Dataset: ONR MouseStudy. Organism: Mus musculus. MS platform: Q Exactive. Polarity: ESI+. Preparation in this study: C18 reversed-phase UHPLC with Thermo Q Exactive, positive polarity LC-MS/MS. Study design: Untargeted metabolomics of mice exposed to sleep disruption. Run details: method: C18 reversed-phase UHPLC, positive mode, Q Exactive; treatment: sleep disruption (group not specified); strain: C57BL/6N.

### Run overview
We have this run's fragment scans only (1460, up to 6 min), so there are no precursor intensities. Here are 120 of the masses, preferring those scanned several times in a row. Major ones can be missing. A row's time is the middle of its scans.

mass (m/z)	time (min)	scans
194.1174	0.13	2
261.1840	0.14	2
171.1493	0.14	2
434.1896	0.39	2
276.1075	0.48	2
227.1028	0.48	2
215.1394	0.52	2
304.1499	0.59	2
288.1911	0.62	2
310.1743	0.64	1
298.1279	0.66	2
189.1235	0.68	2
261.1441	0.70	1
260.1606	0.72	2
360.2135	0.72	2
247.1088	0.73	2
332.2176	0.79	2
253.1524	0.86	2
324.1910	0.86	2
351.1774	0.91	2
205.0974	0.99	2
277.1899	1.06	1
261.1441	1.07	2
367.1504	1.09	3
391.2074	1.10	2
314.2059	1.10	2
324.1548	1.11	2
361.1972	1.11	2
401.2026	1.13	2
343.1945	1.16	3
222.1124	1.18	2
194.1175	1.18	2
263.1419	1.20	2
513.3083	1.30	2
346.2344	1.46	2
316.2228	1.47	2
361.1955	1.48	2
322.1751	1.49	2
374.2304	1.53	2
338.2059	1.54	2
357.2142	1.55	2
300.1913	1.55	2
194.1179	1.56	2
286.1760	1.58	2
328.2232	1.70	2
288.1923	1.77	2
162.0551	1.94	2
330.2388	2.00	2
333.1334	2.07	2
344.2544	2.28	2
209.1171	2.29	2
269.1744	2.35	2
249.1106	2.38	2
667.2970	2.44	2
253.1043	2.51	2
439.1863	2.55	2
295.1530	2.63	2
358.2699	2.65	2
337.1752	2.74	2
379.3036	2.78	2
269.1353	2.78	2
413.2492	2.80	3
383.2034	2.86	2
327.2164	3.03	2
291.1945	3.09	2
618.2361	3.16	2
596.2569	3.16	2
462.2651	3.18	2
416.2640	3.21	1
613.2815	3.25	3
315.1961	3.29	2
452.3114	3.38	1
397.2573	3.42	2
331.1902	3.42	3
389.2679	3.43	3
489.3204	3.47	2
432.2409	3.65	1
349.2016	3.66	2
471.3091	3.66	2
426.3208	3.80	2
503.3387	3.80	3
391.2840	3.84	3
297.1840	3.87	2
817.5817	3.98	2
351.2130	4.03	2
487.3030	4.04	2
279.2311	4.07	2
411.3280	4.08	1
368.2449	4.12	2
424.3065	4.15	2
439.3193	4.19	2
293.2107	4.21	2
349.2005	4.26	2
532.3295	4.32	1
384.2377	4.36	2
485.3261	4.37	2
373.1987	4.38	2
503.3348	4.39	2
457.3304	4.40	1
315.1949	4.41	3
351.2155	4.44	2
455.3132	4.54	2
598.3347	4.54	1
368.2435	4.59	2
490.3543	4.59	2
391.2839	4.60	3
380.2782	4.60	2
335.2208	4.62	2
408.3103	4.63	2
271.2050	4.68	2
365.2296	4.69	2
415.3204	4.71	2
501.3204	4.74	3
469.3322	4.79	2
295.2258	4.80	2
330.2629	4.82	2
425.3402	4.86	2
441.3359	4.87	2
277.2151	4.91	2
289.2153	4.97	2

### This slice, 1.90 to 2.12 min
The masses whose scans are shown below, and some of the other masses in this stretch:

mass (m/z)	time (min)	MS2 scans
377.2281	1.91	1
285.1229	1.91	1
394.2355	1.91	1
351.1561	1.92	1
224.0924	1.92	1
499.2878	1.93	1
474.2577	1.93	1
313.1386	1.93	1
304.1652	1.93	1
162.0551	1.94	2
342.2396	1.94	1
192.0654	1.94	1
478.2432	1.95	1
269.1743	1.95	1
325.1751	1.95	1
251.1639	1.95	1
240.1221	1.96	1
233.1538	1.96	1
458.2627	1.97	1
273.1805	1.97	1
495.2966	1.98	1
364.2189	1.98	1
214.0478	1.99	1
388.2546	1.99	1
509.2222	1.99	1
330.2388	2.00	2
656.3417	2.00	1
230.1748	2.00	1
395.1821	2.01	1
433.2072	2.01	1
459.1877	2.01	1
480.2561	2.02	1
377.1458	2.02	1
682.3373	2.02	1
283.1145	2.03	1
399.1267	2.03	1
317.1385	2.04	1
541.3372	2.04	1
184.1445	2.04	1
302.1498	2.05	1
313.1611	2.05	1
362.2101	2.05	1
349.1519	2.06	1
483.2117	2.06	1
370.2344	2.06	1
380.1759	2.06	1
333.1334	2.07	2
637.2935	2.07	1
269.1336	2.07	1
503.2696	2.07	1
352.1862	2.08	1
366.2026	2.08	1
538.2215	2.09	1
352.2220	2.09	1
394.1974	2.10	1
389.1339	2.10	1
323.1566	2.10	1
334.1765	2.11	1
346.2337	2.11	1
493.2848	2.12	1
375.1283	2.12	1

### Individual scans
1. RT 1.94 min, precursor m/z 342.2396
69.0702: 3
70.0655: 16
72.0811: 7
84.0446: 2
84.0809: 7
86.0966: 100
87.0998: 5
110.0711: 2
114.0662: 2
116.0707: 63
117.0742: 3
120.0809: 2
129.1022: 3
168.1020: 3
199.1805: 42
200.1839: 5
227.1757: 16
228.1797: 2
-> Tentatively Ile-Ile-Pro, CCC(C)C(N)C(=O)NC(C(=O)N1CCCC1C(=O)O)C(C)CC or a related isomer (C17H31N3O4, [M+H]+). Confidence 0.52. Likely class: Carboxylic acids and derivatives.
Ranked candidates for C17H31N3O4 [M+H]+:
- 0.25 Ile-Ile-Pro, CCC(C)C(N)C(=O)NC(C(=O)N1CCCC1C(=O)O)C(C)CC
- 0.08 Ile-Leu-Pro, CCC(C)C(N)C(=O)NC(CC(C)C)C(=O)N1CCCC1C(=O)O
- 0.05 Leu-Ile-Pro, CCC(C)C(NC(=O)C(N)CC(C)C)C(=O)N1CCCC1C(=O)O
- 0.05 Leu-Leu-Pro, CC(C)CC(N)C(=O)NC(CC(C)C)C(=O)N1CCCC1C(=O)O
- 0.57 other

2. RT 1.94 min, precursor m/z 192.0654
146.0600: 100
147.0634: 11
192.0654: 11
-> [M+H]+ of C10H9NO3; best candidate, uncertain: 5-hydroxyindole-3-acetic acid, O=C(O)Cc1c[nH]c2ccc(O)cc12. Confidence 0.52.
Ranked candidates for C10H9NO3 [M+H]+:
- 0.52 5-hydroxyindole-3-acetic acid, O=C(O)Cc1c[nH]c2ccc(O)cc12
- 0.04 (2-oxo-2,3-dihydro-1H-indol-3-yl)acetic acid, O=C(O)CC1C(O)=Nc2ccccc21
- 0.44 other

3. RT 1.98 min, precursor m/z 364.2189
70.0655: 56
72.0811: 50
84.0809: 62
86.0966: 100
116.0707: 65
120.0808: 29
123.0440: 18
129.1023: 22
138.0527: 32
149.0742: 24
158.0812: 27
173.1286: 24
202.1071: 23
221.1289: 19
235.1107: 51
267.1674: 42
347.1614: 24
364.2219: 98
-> Comes out with scan 1, and together they fit one molecule, C17H31N3O4, as [M+H]+ there and [M+Na]+ here. Tentatively Ile-Ile-Pro, CCC(C)C(N)C(=O)NC(C(=O)N1CCCC1C(=O)O)C(C)CC or a related isomer (C17H31N3O4, [M+Na]+). This ion alone may not settle the call. Confidence 0.50.

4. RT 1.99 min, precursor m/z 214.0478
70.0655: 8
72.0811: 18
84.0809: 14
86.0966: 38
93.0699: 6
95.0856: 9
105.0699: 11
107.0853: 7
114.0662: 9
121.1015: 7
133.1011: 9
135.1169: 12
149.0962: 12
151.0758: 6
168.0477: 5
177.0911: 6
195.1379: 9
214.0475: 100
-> Appears at about the same time as scan 2, and together they fit one molecule, C10H9NO3, as [M+H]+ there and [M+Na]+ here. That would make the ion C10H9NNaO3+.

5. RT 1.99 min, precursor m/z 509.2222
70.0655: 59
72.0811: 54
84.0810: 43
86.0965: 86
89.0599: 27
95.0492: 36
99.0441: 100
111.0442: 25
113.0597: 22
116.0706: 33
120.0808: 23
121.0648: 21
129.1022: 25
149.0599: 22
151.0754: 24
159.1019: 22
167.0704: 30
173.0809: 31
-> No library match. No confident formula. Low-mass fragments fit 116.0706 C5H10NO2+, 86.0965 C5H12N+, 84.0810 C5H10N+, 72.0811 C4H10N+, 70.0655 C4H8N+.

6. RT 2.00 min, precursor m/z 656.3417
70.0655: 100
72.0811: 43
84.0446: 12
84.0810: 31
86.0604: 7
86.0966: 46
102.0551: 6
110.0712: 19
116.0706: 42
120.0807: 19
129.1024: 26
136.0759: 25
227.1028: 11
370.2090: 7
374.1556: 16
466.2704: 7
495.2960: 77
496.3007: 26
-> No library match. No confident formula. Low-mass fragments fit 116.0706 C5H10NO2+, 86.0966 C5H12N+, 84.0810 C5H10N+, 72.0811 C4H10N+, 70.0655 C4H8N+.

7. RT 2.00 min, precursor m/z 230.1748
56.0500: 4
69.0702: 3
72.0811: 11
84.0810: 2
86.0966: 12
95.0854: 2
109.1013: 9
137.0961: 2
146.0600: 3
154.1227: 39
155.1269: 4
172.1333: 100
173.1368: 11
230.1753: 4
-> Assigned ions: 172.1333 C9H18NO2+, 154.1227 C9H16NO+. C12H24NO3+; most likely C12H23NO3 as [M+H]+. No structure assigned. Confidence 0.95.

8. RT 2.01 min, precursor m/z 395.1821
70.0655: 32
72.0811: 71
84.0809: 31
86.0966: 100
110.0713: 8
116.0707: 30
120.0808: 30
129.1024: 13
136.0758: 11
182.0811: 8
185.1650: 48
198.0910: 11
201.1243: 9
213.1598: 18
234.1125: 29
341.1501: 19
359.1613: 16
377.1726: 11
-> C19H27N2O7+; most likely C19H26N2O7 as [M+H]+. No structure assigned. Confidence 0.89. Likely class: Carboxylic acids and derivatives.

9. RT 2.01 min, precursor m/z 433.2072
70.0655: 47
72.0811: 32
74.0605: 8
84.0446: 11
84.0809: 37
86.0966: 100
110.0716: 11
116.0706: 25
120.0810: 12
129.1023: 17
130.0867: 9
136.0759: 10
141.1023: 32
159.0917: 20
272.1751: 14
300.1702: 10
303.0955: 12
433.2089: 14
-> Tentatively CCC(C)C(N)C(=O)NC(Cc1c[nH]c2ccccc12)C(=O)NC(CC(=O)O)C(=O)O or a related isomer (C21H28N4O6, [M+H]+). Confidence 0.52. Likely class: Polypeptides.
Ranked candidates for C21H28N4O6 [M+H]+:
- 0.34 CCC(C)C(N)C(=O)NC(Cc1c[nH]c2ccccc12)C(=O)NC(CC(=O)O)C(=O)O
- 0.17 CC(C)CC(N)C(=O)NC(Cc1c[nH]c2ccccc12)C(=O)NC(CC(=O)O)C(=O)O
- 0.49 other

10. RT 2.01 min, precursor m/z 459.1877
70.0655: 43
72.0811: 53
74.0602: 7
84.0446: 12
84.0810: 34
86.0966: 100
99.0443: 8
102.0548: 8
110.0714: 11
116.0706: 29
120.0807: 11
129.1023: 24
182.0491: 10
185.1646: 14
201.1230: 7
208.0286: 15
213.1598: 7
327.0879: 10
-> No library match. Candidate ion formulas, none certain: C22H27N4O7+, score 0.13. Low-mass fragments fit 116.0706 C5H10NO2+, 86.0966 C5H12N+, 84.0810 C5H10N+, 72.0811 C4H10N+, 70.0655 C4H8N+.

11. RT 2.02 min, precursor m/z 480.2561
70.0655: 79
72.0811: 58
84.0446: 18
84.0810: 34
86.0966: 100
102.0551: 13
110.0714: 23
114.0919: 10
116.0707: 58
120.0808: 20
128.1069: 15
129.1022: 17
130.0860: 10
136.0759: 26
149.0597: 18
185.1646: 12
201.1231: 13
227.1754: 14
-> Best ion formula, uncertain: C21H34N7O6+. The call may need more than this one scan. Confidence 0.54.
Ranked candidates for C21H33N7O6 [M+H]+:
- 0.10 CC(NC(=O)C(N)CCCNC(=N)N)C(=O)NC(CO)C(=O)NC(Cc1ccccc1)C(=O)O (in silico)
- 0.90 other

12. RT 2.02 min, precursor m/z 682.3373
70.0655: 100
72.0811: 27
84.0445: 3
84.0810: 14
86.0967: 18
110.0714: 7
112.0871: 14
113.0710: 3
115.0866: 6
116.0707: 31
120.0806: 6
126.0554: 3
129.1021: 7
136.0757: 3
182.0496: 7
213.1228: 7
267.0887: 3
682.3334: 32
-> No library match. No confident formula. Low-mass fragments fit 116.0707 C5H10NO2+, 86.0967 C5H12N+, 84.0810 C5H10N+, 72.0811 C4H10N+, 70.0655 C4H8N+.

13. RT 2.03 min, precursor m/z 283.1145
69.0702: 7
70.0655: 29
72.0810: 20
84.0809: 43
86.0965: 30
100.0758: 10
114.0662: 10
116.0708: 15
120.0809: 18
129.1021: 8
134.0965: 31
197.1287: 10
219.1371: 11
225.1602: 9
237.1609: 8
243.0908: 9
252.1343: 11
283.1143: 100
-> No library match. No confident formula. Low-mass fragments fit 116.0708 C5H10NO2+, 72.0810 C4H10N+, 70.0655 C4H8N+, 69.0702 C5H9+.

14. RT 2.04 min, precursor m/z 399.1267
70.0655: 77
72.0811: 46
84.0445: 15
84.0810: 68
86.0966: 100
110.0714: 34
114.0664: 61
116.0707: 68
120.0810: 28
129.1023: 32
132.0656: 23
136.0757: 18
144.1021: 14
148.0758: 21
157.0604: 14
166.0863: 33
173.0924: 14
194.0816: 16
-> [M+Na]+ of C17H20N4O6, probably Riboflavin, Cc1cc2nc3c(=O)[nH]c(=O)nc-3n(CC(O)C(O)C(O)CO)c2cc1C. A better scan would help confirm this. Confidence 0.77.
Ranked candidates for C17H20N4O6 [M+Na]+:
- 0.77 Riboflavin, Cc1cc2nc3c(=O)[nH]c(=O)nc-3n(CC(O)C(O)C(O)CO)c2cc1C
- 0.23 other

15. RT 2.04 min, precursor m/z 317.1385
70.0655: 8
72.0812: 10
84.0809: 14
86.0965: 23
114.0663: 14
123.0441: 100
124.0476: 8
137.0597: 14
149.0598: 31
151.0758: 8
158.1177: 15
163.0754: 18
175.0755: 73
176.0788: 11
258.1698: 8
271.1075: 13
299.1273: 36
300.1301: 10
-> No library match. Candidate ion formulas, none certain: C12H22N4O4P+, score 0.10. Losses from the precursor: H2O to 299.1273. Low-mass fragments fit 86.0965 C5H12N+, 84.0809 C5H10N+, 72.0812 C4H10N+, 70.0655 C4H8N+.

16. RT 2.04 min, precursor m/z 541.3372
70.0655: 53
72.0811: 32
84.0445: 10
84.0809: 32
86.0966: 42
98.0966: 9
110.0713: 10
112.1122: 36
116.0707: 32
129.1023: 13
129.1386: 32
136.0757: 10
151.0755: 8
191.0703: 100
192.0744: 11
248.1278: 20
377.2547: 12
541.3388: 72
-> Assigned ions: 191.0703 C11H11O3+, 112.1122 C7H14N+, 86.0966 C5H12N+, 70.0655 C4H8N+. Best ion formula, uncertain: C30H45N4O5+. Confidence 0.63.

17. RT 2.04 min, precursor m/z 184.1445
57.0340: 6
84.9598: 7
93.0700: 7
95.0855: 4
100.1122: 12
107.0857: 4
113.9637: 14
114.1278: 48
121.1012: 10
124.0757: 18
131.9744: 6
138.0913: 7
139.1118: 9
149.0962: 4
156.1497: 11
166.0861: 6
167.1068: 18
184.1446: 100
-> Fragment formulas: 156.1497 C8H18N3+, 138.0913 C8H12NO+, 124.0757 C7H10NO+, 114.1278 C7H16N+, 100.1122 C6H14N+, 93.0700 C7H9+. Best ion formula, uncertain: C9H18N3O+. Confidence 0.53.
Ranked candidates for C9H17N3O [M+H]+:
- 0.12 CCCCCC1C(=O)N=C(N)N1C (in silico)
- 0.88 other

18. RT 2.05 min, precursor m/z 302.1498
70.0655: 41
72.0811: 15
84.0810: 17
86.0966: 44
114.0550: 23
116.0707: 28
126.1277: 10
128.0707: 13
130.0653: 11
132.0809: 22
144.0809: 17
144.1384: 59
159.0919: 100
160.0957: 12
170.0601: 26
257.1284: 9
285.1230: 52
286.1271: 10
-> [M+H]+ of C16H19N3O3; probably trp-pro, NC(Cc1c[nH]c2ccccc12)C(=O)N1CCCC1C(=O)O or a near isomer. Confidence 0.75. Likely class: Carboxylic acids and derivatives.

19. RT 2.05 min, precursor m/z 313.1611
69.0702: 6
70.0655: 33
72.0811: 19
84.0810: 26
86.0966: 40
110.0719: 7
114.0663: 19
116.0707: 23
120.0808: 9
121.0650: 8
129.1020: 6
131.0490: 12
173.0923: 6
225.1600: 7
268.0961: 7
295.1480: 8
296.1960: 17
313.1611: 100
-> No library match. No confident formula. Low-mass fragments fit 116.0707 C5H10NO2+, 86.0966 C5H12N+, 84.0810 C5H10N+, 72.0811 C4H10N+, 70.0655 C4H8N+.

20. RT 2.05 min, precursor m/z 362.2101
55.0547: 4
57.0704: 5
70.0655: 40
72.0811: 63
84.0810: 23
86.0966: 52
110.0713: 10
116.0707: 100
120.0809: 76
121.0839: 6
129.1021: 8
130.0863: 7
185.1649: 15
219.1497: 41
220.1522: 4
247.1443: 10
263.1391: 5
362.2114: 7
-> C16H32N3O4S+; most likely C16H31N3O4S as [M+H]+. No structure assigned. Confidence 0.86.

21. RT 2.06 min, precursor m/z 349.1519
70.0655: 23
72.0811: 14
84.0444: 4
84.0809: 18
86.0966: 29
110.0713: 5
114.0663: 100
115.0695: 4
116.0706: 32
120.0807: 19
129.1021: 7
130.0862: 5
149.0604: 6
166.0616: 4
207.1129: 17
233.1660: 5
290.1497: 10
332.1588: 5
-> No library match. No confident formula. Low-mass fragments fit 120.0807 C8H10N+, 116.0706 C5H10NO2+, 86.0966 C5H12N+, 84.0809 C5H10N+, 70.0655 C4H8N+.

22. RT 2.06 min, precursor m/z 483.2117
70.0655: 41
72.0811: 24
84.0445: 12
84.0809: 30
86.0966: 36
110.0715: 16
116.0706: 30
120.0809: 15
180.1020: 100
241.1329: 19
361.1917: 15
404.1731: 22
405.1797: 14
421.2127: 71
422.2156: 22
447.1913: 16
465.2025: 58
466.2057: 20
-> Assigned product ions: 465.2025 C26H29N2O6+, 421.2127 C25H29N2O4+, 180.1020 C10H14NO2+, 70.0655 C4H8N+. C26H31N2O7+; most likely C26H30N2O7 as [M+H]+. No structure assigned. Confidence 0.87.

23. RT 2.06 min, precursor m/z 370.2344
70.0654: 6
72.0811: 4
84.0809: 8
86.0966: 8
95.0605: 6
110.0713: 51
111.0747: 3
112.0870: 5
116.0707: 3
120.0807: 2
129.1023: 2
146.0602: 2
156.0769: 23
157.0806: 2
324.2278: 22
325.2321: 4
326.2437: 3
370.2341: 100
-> Best ion formula, uncertain: C18H32N3O5+. Confidence 0.84. Likely class: Carboxylic acids and derivatives.

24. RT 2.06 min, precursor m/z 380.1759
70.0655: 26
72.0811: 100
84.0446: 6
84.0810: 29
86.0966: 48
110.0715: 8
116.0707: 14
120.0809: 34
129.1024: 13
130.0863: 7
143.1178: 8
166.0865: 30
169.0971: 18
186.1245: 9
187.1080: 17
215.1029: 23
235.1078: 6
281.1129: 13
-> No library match. No confident formula. Low-mass fragments fit 120.0809 C8H10N+, 86.0966 C5H12N+, 84.0810 C5H10N+, 72.0811 C4H10N+, 70.0655 C4H8N+.

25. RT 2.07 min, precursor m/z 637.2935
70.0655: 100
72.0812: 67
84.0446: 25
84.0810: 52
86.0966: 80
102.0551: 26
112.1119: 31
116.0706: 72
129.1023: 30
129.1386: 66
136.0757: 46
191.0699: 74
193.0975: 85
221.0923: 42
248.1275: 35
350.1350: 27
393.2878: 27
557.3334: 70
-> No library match. Candidate ion formulas, none certain: C26H45N4O14+, score 0.09. Low-mass fragments fit 129.1386 C7H17N2+, 116.0706 C5H10NO2+, 86.0966 C5H12N+, 72.0812 C4H10N+, 70.0655 C4H8N+.

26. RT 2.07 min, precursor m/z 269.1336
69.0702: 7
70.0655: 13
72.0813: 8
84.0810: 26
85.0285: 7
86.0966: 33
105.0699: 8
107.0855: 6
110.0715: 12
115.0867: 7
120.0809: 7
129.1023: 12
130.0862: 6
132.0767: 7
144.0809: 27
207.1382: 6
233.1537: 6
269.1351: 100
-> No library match. No confident formula. Low-mass fragments fit 105.0699 C8H9+, 86.0966 C5H12N+, 84.0810 C5H10N+, 72.0813 C4H10N+, 70.0655 C4H8N+.

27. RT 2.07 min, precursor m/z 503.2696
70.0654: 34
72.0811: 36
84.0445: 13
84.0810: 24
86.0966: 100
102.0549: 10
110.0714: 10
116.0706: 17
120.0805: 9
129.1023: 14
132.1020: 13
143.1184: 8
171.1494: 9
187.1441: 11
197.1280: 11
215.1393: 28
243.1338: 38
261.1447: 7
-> Best ion formula, uncertain: C22H39N4O9+. Confidence 0.74.

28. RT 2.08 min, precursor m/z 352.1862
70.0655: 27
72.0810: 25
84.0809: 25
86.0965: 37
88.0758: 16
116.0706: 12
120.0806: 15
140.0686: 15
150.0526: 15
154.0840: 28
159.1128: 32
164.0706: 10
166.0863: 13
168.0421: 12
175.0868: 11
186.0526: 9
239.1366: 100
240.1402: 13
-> Composition C17H26N3O5+; not identified further. A better scan would help confirm this. Confidence 0.96.

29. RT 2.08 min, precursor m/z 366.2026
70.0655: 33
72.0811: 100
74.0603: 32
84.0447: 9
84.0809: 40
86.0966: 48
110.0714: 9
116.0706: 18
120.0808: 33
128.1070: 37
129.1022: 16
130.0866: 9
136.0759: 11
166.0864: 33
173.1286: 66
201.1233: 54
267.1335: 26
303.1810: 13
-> Tentatively Ser-Ile-Phe, CCC(C)C(NC(=O)C(N)CO)C(=O)NC(Cc1ccccc1)C(=O)O or a related isomer (C18H27N3O5, [M+H]+). Confidence 0.51. Likely class: Polypeptides.

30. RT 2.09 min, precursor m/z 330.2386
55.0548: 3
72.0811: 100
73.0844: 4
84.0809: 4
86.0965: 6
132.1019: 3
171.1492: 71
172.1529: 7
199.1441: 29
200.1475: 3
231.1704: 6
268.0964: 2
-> C16H32N3O4+; most likely C16H31N3O4 as [M+H]+. No structure assigned. Confidence 0.99.
Ranked candidates for C16H31N3O4 [M+H]+:
- 0.29 Val-Val-Leu, CC(C)CC(NC(=O)C(NC(=O)C(N)C(C)C)C(C)C)C(=O)O
- 0.18 Val-Val-Ile, CCC(C)C(NC(=O)C(NC(=O)C(N)C(C)C)C(C)C)C(=O)O
- 0.53 other

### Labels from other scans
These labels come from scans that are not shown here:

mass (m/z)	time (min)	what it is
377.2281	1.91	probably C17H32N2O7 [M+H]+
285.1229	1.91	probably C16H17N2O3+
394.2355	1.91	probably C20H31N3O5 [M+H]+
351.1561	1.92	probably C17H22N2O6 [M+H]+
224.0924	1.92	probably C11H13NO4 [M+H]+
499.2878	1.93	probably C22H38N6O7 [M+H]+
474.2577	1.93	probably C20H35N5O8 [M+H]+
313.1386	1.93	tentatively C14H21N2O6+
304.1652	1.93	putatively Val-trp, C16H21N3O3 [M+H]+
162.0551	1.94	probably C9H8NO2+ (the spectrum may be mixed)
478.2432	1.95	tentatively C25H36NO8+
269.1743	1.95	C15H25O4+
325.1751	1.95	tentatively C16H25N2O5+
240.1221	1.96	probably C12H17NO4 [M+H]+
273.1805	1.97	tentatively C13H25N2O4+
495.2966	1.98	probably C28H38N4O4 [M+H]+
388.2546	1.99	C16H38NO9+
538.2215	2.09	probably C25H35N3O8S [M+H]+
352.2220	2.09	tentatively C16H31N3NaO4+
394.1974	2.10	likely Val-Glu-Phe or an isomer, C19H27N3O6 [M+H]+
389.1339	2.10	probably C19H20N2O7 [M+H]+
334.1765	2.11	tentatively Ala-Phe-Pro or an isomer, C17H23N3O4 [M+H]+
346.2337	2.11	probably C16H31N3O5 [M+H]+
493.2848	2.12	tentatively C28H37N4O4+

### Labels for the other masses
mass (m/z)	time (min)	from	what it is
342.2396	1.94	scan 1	tentatively Ile-Ile-Pro or an isomer, C17H31N3O4 [M+H]+
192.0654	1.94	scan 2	tentatively 5-hydroxyindole-3-acetic acid, C10H9NO3 [M+H]+
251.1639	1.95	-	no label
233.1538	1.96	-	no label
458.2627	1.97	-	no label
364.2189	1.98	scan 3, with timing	probably [M+Na]+ of the molecule that gives 342.2396 (tentatively Ile-Ile-Pro or an isomer)
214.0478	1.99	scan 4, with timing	probably [M+Na]+ of the molecule that gives 192.0654 (tentatively 5-hydroxyindole-3-acetic acid)
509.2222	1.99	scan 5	no label
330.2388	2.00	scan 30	probably C16H31N3O4 [M+H]+
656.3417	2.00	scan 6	no label
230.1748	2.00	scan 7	probably C12H23NO3 [M+H]+
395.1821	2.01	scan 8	probably C19H26N2O7 [M+H]+
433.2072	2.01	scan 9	tentatively CCC(C)C(N)C(=O)NC(Cc1c[nH]c2ccccc12)C(=O)NC(CC(=O)O)C(=O)O or an isomer, C21H28N4O6 [M+H]+
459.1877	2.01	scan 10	no label
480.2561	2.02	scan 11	tentatively C21H34N7O6+
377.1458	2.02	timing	probably [M+H]+ of the molecule that gives 399.1267 (likely Riboflavin)
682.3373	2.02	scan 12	no label
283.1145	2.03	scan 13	no label
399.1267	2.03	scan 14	likely Riboflavin, C17H20N4O6 [M+Na]+
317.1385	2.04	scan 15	no label
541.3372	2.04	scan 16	tentatively C30H45N4O5+
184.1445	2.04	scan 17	tentatively C9H18N3O+
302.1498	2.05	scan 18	likely trp-pro or an isomer, C16H19N3O3 [M+H]+
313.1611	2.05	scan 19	no label
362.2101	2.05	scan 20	probably C16H31N3O4S [M+H]+
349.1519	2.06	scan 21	no label
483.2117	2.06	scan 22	probably C26H30N2O7 [M+H]+
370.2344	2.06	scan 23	tentatively C18H32N3O5+
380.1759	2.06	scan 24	no label
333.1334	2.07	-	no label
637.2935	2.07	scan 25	no label
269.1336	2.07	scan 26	no label
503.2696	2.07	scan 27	tentatively C22H39N4O9+
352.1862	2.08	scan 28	probably C17H26N3O5+
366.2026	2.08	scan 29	tentatively Ser-Ile-Phe or an isomer, C18H27N3O5 [M+H]+
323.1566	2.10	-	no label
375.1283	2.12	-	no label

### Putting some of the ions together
- At 1.94 min, 2 masses probably come from one molecule, tentatively Ile-Ile-Pro or an isomer (C17H31N3O4): 342.2396 [M+H]+ and 364.2189 [M+Na]+.
- At 1.94 min, 2 masses probably come from one molecule, tentatively 5-hydroxyindole-3-acetic acid (C10H9NO3): 192.0654 [M+H]+ and 214.0478 [M+Na]+.
- At 2.03 min, 2 masses probably come from one molecule, likely Riboflavin (C17H20N4O6): 399.1267 [M+Na]+ and 377.1458 [M+H]+.